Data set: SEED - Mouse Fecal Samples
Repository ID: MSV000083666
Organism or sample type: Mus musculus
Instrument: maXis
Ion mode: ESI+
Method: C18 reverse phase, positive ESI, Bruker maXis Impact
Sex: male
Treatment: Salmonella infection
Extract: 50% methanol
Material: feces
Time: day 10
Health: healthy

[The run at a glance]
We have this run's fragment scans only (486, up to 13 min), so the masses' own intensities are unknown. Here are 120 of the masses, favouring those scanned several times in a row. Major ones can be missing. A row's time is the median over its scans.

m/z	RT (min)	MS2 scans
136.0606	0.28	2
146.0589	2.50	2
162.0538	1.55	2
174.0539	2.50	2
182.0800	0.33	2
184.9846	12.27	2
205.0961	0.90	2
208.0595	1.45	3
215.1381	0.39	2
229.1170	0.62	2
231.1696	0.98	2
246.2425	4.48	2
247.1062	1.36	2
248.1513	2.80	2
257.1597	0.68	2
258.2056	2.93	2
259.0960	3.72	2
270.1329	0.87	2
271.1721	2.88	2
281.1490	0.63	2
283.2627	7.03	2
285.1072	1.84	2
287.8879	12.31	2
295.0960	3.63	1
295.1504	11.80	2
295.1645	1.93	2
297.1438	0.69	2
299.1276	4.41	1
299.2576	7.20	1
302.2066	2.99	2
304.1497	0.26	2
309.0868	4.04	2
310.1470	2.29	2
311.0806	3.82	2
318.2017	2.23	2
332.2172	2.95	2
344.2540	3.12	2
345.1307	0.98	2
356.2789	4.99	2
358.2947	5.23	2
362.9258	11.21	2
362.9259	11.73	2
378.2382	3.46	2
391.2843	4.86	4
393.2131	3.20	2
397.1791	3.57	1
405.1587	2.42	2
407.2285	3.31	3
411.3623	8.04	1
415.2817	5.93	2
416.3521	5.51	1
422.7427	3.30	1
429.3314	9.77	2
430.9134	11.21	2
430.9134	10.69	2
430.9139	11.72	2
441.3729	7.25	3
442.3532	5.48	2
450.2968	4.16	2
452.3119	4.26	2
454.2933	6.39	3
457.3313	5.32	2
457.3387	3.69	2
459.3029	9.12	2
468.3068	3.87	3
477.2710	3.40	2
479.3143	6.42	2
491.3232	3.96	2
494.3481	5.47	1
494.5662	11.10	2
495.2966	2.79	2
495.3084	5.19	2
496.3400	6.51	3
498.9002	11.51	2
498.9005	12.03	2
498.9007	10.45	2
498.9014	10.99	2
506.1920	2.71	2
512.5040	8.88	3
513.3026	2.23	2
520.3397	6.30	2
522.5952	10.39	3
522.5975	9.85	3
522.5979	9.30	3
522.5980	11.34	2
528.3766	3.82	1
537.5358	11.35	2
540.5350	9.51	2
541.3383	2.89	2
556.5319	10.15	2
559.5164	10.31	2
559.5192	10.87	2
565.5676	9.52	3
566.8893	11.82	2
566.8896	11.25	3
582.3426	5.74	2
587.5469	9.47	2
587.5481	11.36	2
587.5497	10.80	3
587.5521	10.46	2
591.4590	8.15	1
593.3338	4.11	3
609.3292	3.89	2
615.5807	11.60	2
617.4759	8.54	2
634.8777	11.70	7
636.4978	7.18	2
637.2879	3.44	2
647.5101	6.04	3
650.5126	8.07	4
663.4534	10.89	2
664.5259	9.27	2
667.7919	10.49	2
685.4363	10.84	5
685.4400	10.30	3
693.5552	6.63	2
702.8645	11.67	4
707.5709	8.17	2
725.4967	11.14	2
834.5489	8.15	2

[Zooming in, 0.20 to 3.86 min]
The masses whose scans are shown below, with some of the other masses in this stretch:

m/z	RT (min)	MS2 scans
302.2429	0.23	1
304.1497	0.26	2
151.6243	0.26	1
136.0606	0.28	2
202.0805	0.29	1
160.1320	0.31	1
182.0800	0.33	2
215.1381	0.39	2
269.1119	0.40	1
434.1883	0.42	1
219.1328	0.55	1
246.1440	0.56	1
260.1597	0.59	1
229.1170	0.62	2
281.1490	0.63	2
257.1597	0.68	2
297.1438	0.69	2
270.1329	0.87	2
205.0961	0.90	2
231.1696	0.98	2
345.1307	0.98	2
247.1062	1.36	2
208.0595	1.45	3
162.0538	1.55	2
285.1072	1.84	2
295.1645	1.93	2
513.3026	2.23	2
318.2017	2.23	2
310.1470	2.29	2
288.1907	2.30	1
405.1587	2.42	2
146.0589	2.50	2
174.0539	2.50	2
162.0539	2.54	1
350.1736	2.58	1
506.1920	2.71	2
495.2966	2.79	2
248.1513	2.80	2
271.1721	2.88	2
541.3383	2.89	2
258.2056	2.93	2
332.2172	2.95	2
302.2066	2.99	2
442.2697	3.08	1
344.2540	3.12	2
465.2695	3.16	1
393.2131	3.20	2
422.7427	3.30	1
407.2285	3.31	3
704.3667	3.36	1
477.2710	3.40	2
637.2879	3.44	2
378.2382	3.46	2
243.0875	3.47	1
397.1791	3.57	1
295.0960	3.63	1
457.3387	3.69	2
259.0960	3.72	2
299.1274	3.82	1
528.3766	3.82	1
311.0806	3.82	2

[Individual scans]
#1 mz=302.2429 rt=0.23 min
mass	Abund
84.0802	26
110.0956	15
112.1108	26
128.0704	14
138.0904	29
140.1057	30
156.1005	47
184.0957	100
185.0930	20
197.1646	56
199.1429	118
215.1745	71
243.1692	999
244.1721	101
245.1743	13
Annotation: Best ion formula, uncertain: C15H32N3O3+. (p = 0.64).
Annotated peaks: 243.1692 C12H23N2O3+; 215.1745 C11H23N2O2+; 199.1429 C10H19N2O2+; 156.1005 C8H14NO2+

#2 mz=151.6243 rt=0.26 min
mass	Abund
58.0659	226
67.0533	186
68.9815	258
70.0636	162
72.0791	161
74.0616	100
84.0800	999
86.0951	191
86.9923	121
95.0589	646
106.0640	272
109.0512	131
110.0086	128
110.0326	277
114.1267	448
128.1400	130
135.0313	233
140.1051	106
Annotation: Unassigned.

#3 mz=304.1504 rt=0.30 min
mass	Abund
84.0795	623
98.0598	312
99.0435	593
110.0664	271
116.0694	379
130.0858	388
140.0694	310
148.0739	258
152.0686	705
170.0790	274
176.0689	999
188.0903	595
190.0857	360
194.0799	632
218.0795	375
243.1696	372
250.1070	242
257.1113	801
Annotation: Tentatively Nicotianamine, NC(CCNC(CCN1CCC1C(=O)O)C(=O)O)C(=O)O (C12H21N3O6, [M+H]+). This scan alone may not settle the call. (p = 0.50).
Possible structures for C12H21N3O6 [M+H]+ (probability): Nicotianamine, NC(CCNC(CCN1CCC1C(=O)O)C(=O)O)C(=O)O, p=50%; none of these, p=50%
Annotated peaks: 257.1113 C11H17N2O5+; 194.0799 C10H12NO3+; 190.0857 C11H12NO2+; 188.0903 C8H14NO4+; 176.0689 C10H10NO2+; 170.0790 C8H12NO3+; 152.0686 C8H10NO2+; 148.0739 C9H10NO+; 140.0694 C7H10NO2+; 130.0858 C6H12NO2+; 116.0694 C5H10NO2+; 99.0435 C5H7O2+; 98.0598 C5H8NO+; 84.0795 C5H10N+

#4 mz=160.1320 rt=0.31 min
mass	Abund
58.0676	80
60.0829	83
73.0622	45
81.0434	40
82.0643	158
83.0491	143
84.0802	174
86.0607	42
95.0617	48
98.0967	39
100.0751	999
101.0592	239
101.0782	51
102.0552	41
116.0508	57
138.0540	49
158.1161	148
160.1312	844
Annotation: By mass alone: 101.0592 C5H9O2+, 100.0751 C5H10NO+, 84.0802 C5H10N+.

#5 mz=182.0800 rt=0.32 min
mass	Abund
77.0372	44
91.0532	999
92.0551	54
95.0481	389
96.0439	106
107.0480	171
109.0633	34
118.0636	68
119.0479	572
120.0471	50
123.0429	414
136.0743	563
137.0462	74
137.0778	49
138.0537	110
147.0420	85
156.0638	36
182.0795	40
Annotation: [M+H]+ of Tyrosine (C9H11NO3); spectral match. NC(Cc1ccc(O)cc1)C(=O)O.
Annotated peaks: 182.0795 C9H12NO3+ (precursor); 147.0420 C9H7O2+; 136.0743 C8H10NO+ tyrosine immonium; 123.0429 C7H7O2+; 119.0479 C8H7O+; 118.0636 C8H8N+; 109.0633 C7H9O+ (piece *Cc1ccc(O)cc1); 107.0480 C7H7O+ hydroxybenzyl; 95.0481 C6H7O+ (piece *c1ccc(O)cc1); 91.0532 C7H7+ benzyl/tropylium; 77.0372 C6H5+ phenyl

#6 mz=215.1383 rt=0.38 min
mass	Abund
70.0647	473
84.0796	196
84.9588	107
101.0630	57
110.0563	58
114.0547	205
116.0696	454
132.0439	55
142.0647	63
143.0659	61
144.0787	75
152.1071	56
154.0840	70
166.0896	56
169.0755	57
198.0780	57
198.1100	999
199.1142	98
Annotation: C10H19N2O3+; most likely C10H18N2O3 as [M+H]+. No structure assigned. (p = 0.79).
Annotated peaks: 198.1100 C10H16NO3+; 144.0787 C10H10N+; 116.0696 C5H10NO2+; 114.0547 C5H8NO2+; 84.0796 C5H10N+; 70.0647 C4H8N+

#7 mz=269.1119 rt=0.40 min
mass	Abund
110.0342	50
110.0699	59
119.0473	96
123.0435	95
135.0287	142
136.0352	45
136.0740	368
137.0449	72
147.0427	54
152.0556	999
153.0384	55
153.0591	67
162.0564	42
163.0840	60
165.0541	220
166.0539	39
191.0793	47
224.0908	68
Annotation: Best ion formula, uncertain: C12H17N2O5+. This scan alone may not settle the call.

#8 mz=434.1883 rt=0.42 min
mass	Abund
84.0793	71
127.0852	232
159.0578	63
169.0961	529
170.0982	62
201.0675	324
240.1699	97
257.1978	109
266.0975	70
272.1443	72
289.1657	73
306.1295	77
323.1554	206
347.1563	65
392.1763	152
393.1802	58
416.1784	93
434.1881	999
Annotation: C17H32N5O4S2+; most likely C17H31N5O4S2 as [M+H]+. No structure assigned. (p = 0.84).
Annotated peaks: 434.1881 C17H32N5O4S2+ (precursor); 392.1763 C15H30N5O3S2+; 323.1554 C12H27N4O2S2+; 289.1657 C12H25N4O2S+; 266.0975 C9H20N3O2S2+; 169.0961 C8H13N2O2+; 159.0578 C6H11N2OS+; 127.0852 C6H11N2O+; 84.0793 C5H10N+

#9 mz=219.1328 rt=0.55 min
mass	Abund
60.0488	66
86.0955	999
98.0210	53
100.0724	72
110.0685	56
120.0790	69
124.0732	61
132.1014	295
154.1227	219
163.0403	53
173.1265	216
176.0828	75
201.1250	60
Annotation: C9H19N2O4+; most likely C9H18N2O4 as [M+H]+. No structure assigned. This scan alone may not settle the call. (p = 0.89).
Annotated peaks: 173.1265 C8H17N2O2+; 132.1014 C6H14NO2+; 120.0790 C8H10N+; 86.0955 C5H12N+

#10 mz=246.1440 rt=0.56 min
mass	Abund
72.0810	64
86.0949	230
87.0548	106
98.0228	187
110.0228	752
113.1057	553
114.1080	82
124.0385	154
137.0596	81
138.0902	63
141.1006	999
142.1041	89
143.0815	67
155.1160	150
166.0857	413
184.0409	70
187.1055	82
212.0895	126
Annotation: [M+H]+ of C10H19N3O4; a weak lead is Asn-Leu, CC(C)CC(NC(=O)C(N)CC(N)=O)C(=O)O or something close to it. (p = 0.63).
Annotated peaks: 187.1055 C8H15N2O3+; 166.0857 C9H12NO2+; 155.1160 C8H15N2O+; 141.1006 C7H13N2O+; 138.0902 C8H12NO+; 137.0596 C8H9O2+; 124.0385 C6H6NO2+; 113.1057 C6H13N2+; 110.0228 C5H4NO2+; 98.0228 C4H4NO2+; 87.0548 C3H7N2O+; 86.0949 C5H12N+; 72.0810 C4H10N+

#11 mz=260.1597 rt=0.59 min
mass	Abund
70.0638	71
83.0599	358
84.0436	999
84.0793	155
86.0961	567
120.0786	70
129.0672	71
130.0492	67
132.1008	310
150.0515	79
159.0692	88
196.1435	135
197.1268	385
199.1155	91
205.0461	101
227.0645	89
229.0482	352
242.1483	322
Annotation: [M+H]+ of C11H21N3O4; a weak lead is Gln-Leu, CC(C)CC(NC(=O)C(N)CCC(N)=O)C(=O)O or something close to it. (p = 0.52).
Annotated peaks: 242.1483 C11H20N3O3+; 197.1268 C10H17N2O2+; 196.1435 C10H18N3O+; 132.1008 C6H14NO2+; 130.0492 C5H8NO3+; 86.0961 C5H12N+; 84.0793 C5H10N+; 84.0436 C4H6NO+; 83.0599 C4H7N2+; 70.0638 C4H8N+

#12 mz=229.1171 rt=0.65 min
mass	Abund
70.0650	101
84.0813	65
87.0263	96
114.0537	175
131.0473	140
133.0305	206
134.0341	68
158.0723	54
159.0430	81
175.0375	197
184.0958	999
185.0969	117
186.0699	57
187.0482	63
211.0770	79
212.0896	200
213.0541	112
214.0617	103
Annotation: Best ion formula, uncertain: C10H17N2O4+. This spectrum alone may not be enough to confirm it. (p = 0.66).
Possible structures for C10H16N2O4 [M+H]+ (probability): NC(=O)CCCC(=O)N1CCCC1C(=O)O (in silico), p=14%; CC(CC(N)=O)C(=O)N1CCCC1C(=O)O, p=3%; none of these, p=83%
Annotated peaks: 212.0896 C10H14NO4+; 184.0958 C9H14NO3+; 131.0473 C9H7O+; 114.0537 C5H8NO2+; 70.0650 C4H8N+

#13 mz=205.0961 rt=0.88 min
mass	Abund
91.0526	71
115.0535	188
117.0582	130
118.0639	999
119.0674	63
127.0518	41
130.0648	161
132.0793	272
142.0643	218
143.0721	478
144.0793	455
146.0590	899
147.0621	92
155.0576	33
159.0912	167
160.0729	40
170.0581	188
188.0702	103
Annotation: C11H12N2O2, seen as [M+H]+. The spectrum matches Tryptophan, NC(Cc1c[nH]c2ccccc12)C(=O)O (MSI level 2).
Annotated peaks: 170.0581 C11H8NO+; 159.0912 C10H11N2+ tryptophan immonium; 146.0590 C9H8NO+; 144.0793 C10H10N+; 143.0721 C10H9N+•; 142.0643 C10H8N+; 132.0793 C9H10N+ (piece *Cc1c[nH]c2ccccc12); 130.0648 C9H8N+ indolylmethyl (quinolinium); 118.0639 C8H8N+ (piece *c1c[nH]c2ccccc12); 115.0535 C9H7+; 91.0526 C7H7+

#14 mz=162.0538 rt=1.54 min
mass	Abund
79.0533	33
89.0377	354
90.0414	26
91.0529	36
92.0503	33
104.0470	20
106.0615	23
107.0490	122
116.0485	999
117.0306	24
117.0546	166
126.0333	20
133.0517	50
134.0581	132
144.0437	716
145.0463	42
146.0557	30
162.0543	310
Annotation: The ion is C9H8NO2+. May be an in-source fragment. (p = 1.00).
Annotated peaks: 162.0543 C9H8NO2+ (precursor); 144.0437 C9H6NO+; 134.0581 C8H8NO+; 116.0485 C8H6N+; 107.0490 C7H7O+; 89.0377 C7H5+

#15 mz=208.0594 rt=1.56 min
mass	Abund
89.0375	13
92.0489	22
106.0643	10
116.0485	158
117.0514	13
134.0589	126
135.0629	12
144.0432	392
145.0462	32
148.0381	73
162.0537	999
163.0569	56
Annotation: C10H10NO4+; most likely C10H9NO4 as [M+H]+. No structure assigned. (p = 1.00). Class: Indoles and derivatives.
Possible structures for C10H9NO4 [M+H]+ (probability): 2-(7-hydroxy-2-oxo-1,3-dihydroindol-3-yl)acetic acid, O=C(O)CC1C(=O)Nc2c(O)cccc21, p=14%; 2-(6-hydroxy-2-oxo-1,3-dihydroindol-3-yl)acetic acid, O=C(O)CC1C(=O)Nc2cc(O)ccc21, p=5%; 2-(5-hydroxy-2-oxo-1,3-dihydroindol-3-yl)acetic acid, O=C(O)CC1C(=O)Nc2ccc(O)cc21 (in silico), p=3%; none of these, p=78%
Annotated peaks: 162.0537 C9H8NO2+; 148.0381 C8H6NO2+; 144.0432 C9H6NO+; 134.0589 C8H8NO+; 116.0485 C8H6N+

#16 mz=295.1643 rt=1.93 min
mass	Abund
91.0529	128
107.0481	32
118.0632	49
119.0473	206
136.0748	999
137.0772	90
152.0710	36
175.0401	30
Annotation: [M+H]+ of C15H22N2O4: H-Tyr-Leu-OH, CC(C)CC(NC(=O)C(N)Cc1ccc(O)cc1)C(=O)O, or an isomer much like it. (p = 0.95).
Possible structures for C15H22N2O4 [M+H]+ (probability): H-Tyr-Leu-OH, CC(C)CC(NC(=O)C(N)Cc1ccc(O)cc1)C(=O)O, p=41%; H-Tyr-Ile-OH, CCC(C)C(NC(=O)C(N)Cc1ccc(O)cc1)C(=O)O, p=9%; none of these, p=50%
Annotated peaks: 136.0748 C8H10NO+; 119.0473 C8H7O+; 91.0529 C7H7+

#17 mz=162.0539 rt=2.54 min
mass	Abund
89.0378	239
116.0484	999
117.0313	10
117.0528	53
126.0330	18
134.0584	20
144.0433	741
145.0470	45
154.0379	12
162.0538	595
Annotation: C9H8NO2+; most likely C9H7NO2 as [M+H]+. No structure assigned. (p = 0.98).
Possible structures for C9H7NO2 [M+H]+ (probability): 2,4-Quinolinediol, Oc1cc(O)c2ccccc2n1, p=21%; 2,8-Quinolinediol, O=c1ccc2cccc(O)c2[nH]1, p=6%; quinoline-2,6-diol, Oc1ccc2nc(O)ccc2c1, p=4%; 7-hydroxy-1H-quinolin-2-one, O=c1ccc2ccc(O)cc2[nH]1, p=4%; none of these, p=65%
Annotated peaks: 162.0538 C9H8NO2+ (precursor); 144.0433 C9H6NO+; 116.0484 C8H6N+; 89.0378 C7H5+

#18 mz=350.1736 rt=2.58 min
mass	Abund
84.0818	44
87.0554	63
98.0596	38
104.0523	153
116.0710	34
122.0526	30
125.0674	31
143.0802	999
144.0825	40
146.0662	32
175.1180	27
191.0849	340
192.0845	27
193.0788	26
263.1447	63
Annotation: C14H28N3O5S+; most likely C14H27N3O5S as [M+H]+. No structure assigned. (p = 0.94).
Possible structures for C14H27N3O5S [M+H]+ (probability): Ser-Met-Leu, CSCCC(NC(=O)C(N)CO)C(=O)NC(CC(C)C)C(=O)O, p=20%; Ser-Met-Ile, CCC(C)C(NC(=O)C(CCSC)NC(=O)C(N)CO)C(=O)O, p=10%; none of these, p=70%
Annotated peaks: 143.0802 C6H11N2O2+; 104.0523 C4H10NS+; 87.0554 C3H7N2O+

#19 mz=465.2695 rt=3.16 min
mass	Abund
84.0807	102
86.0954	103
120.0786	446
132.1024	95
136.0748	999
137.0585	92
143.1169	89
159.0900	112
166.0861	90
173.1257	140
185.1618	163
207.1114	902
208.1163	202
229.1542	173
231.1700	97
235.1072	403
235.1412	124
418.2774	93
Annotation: Best ion formula, uncertain: C23H37N4O6+. (p = 0.67).
Annotated peaks: 235.1412 C13H19N2O2+; 207.1114 C11H15N2O2+; 159.0900 C10H11N2+; 143.1169 C7H15N2O+; 137.0585 C8H9O2+; 136.0748 C8H10NO+; 86.0954 C5H12N+; 84.0807 C5H10N+

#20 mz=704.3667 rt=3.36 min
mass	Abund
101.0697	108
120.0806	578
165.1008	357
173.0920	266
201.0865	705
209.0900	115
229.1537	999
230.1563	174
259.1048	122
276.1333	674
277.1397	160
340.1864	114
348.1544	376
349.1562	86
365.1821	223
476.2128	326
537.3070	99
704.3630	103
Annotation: By mass alone: 120.0806 C8H10N+, 101.0697 C4H9N2O+.

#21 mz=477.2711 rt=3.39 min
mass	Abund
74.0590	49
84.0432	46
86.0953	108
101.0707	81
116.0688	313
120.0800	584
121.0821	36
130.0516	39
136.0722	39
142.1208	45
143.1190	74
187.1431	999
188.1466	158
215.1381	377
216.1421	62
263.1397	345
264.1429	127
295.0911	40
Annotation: C24H37N4O6+; most likely C24H36N4O6 as [M+H]+. No structure assigned. (p = 0.95).
Possible structures for C24H36N4O6 [M+H]+ (probability): CCC(C)C(NC(=O)C(N)C(C)O)C(=O)NC(Cc1ccccc1)C(=O)N1CCCC1C(=O)O (in silico), p=13%; CC(C)CC(NC(=O)C(N)C(C)O)C(=O)NC(Cc1ccccc1)C(=O)N1CCCC1C(=O)O (in silico), p=8%; none of these, p=79%
Annotated peaks: 295.0911 C13H15N2O6+; 215.1381 C10H19N2O3+; 187.1431 C9H19N2O2+; 142.1208 C8H16NO+; 120.0800 C8H10N+; 116.0688 C5H10NO2+; 101.0707 C4H9N2O+; 86.0953 C5H12N+; 84.0432 C4H6NO+; 74.0590 C3H8NO+

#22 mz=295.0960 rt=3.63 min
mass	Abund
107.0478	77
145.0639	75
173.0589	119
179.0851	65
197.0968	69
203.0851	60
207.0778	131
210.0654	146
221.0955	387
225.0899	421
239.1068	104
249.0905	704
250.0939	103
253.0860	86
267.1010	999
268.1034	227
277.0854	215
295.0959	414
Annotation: The ion is C18H15O4+. This scan alone may not settle the call.

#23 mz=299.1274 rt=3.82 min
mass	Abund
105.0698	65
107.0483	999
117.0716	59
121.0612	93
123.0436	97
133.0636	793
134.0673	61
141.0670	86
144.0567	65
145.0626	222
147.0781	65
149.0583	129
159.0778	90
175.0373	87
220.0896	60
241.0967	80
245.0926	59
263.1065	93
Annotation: The ion is C18H19O4+. This scan alone may not settle the call. (p = 0.98).
Possible structures for C18H18O4 [M+H]+ (probability): Enterolactone, O=C1OCC(Cc2cccc(O)c2)C1Cc1cccc(O)c1, p=7%; 3,4-bis[(4-hydroxyphenyl)methyl]oxolan-2-one, O=C1OCC(Cc2ccc(O)cc2)C1Cc1ccc(O)cc1, p=3%; none of these, p=90%
Annotated peaks: 175.0373 C10H7O3+; 149.0583 C9H9O2+; 133.0636 C9H9O+; 123.0436 C7H7O2+; 107.0483 C7H7O+; 105.0698 C8H9+

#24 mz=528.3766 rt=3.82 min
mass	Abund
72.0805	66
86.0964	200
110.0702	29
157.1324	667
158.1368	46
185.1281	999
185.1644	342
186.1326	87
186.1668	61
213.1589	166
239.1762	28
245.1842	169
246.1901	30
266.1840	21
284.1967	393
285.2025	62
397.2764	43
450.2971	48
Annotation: C26H50N5O6+; most likely C26H49N5O6 as [M+H]+. No structure assigned. (p = 0.98).
Annotated peaks: 397.2764 C20H37N4O4+; 245.1842 C12H25N2O3+; 213.1589 C11H21N2O2+; 185.1644 C10H21N2O+; 157.1324 C8H17N2O+; 86.0964 C5H12N+; 72.0805 C4H10N+

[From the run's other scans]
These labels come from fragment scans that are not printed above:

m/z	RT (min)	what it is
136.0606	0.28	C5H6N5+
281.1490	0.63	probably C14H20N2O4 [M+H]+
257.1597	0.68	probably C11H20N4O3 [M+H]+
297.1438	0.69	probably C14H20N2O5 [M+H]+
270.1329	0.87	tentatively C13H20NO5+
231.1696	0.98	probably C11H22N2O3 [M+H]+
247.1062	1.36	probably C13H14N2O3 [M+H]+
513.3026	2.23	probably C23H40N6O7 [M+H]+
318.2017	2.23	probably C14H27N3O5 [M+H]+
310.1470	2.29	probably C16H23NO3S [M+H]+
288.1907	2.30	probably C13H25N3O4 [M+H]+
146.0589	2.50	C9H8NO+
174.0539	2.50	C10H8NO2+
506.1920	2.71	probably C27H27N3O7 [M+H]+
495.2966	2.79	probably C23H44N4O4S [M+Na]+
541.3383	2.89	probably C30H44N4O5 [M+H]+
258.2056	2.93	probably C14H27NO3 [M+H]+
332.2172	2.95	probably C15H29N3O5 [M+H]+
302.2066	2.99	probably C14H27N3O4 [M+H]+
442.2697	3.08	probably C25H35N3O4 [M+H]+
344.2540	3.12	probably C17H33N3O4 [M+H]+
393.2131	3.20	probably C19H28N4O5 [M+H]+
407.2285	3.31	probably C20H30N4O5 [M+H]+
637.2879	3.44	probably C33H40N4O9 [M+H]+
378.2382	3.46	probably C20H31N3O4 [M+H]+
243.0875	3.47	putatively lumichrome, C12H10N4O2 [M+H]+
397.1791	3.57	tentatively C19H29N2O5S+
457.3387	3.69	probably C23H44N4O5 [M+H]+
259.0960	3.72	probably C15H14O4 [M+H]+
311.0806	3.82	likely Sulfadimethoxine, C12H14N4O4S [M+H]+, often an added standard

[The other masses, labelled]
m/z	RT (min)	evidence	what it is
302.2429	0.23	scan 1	tentatively C15H32N3O3+
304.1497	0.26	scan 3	tentatively Nicotianamine, C12H21N3O6 [M+H]+
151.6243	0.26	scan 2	unknown
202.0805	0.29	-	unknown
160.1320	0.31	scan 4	unknown
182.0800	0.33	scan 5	putatively Tyrosine, C9H11NO3 [M+H]+
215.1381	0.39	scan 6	probably C10H18N2O3 [M+H]+
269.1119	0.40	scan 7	tentatively C12H17N2O5+
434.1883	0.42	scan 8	probably C17H31N5O4S2 [M+H]+
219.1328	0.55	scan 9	probably C9H18N2O4 [M+H]+
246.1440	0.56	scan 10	tentatively Asn-Leu or an isomer, C10H19N3O4 [M+H]+
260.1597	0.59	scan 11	tentatively Gln-Leu or an isomer, C11H21N3O4 [M+H]+
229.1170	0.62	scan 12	tentatively C10H17N2O4+
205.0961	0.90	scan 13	putatively Tryptophan, C11H12N2O2 [M+H]+
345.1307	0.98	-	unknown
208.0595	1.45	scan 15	probably C10H9NO4 [M+H]+
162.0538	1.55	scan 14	C9H8NO2+
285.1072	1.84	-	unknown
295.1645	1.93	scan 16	H-Tyr-Leu-OH or an isomer, C15H22N2O4 [M+H]+
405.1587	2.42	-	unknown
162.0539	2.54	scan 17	probably C9H7NO2 [M+H]+
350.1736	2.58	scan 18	probably C14H27N3O5S [M+H]+
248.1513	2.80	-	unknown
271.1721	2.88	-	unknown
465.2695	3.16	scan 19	tentatively C23H37N4O6+
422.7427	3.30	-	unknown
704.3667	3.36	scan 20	unknown
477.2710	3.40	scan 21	probably C24H36N4O6 [M+H]+
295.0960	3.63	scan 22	probably C18H15O4+
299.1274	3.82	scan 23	probably C18H19O4+
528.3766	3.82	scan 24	probably C26H49N5O6 [M+H]+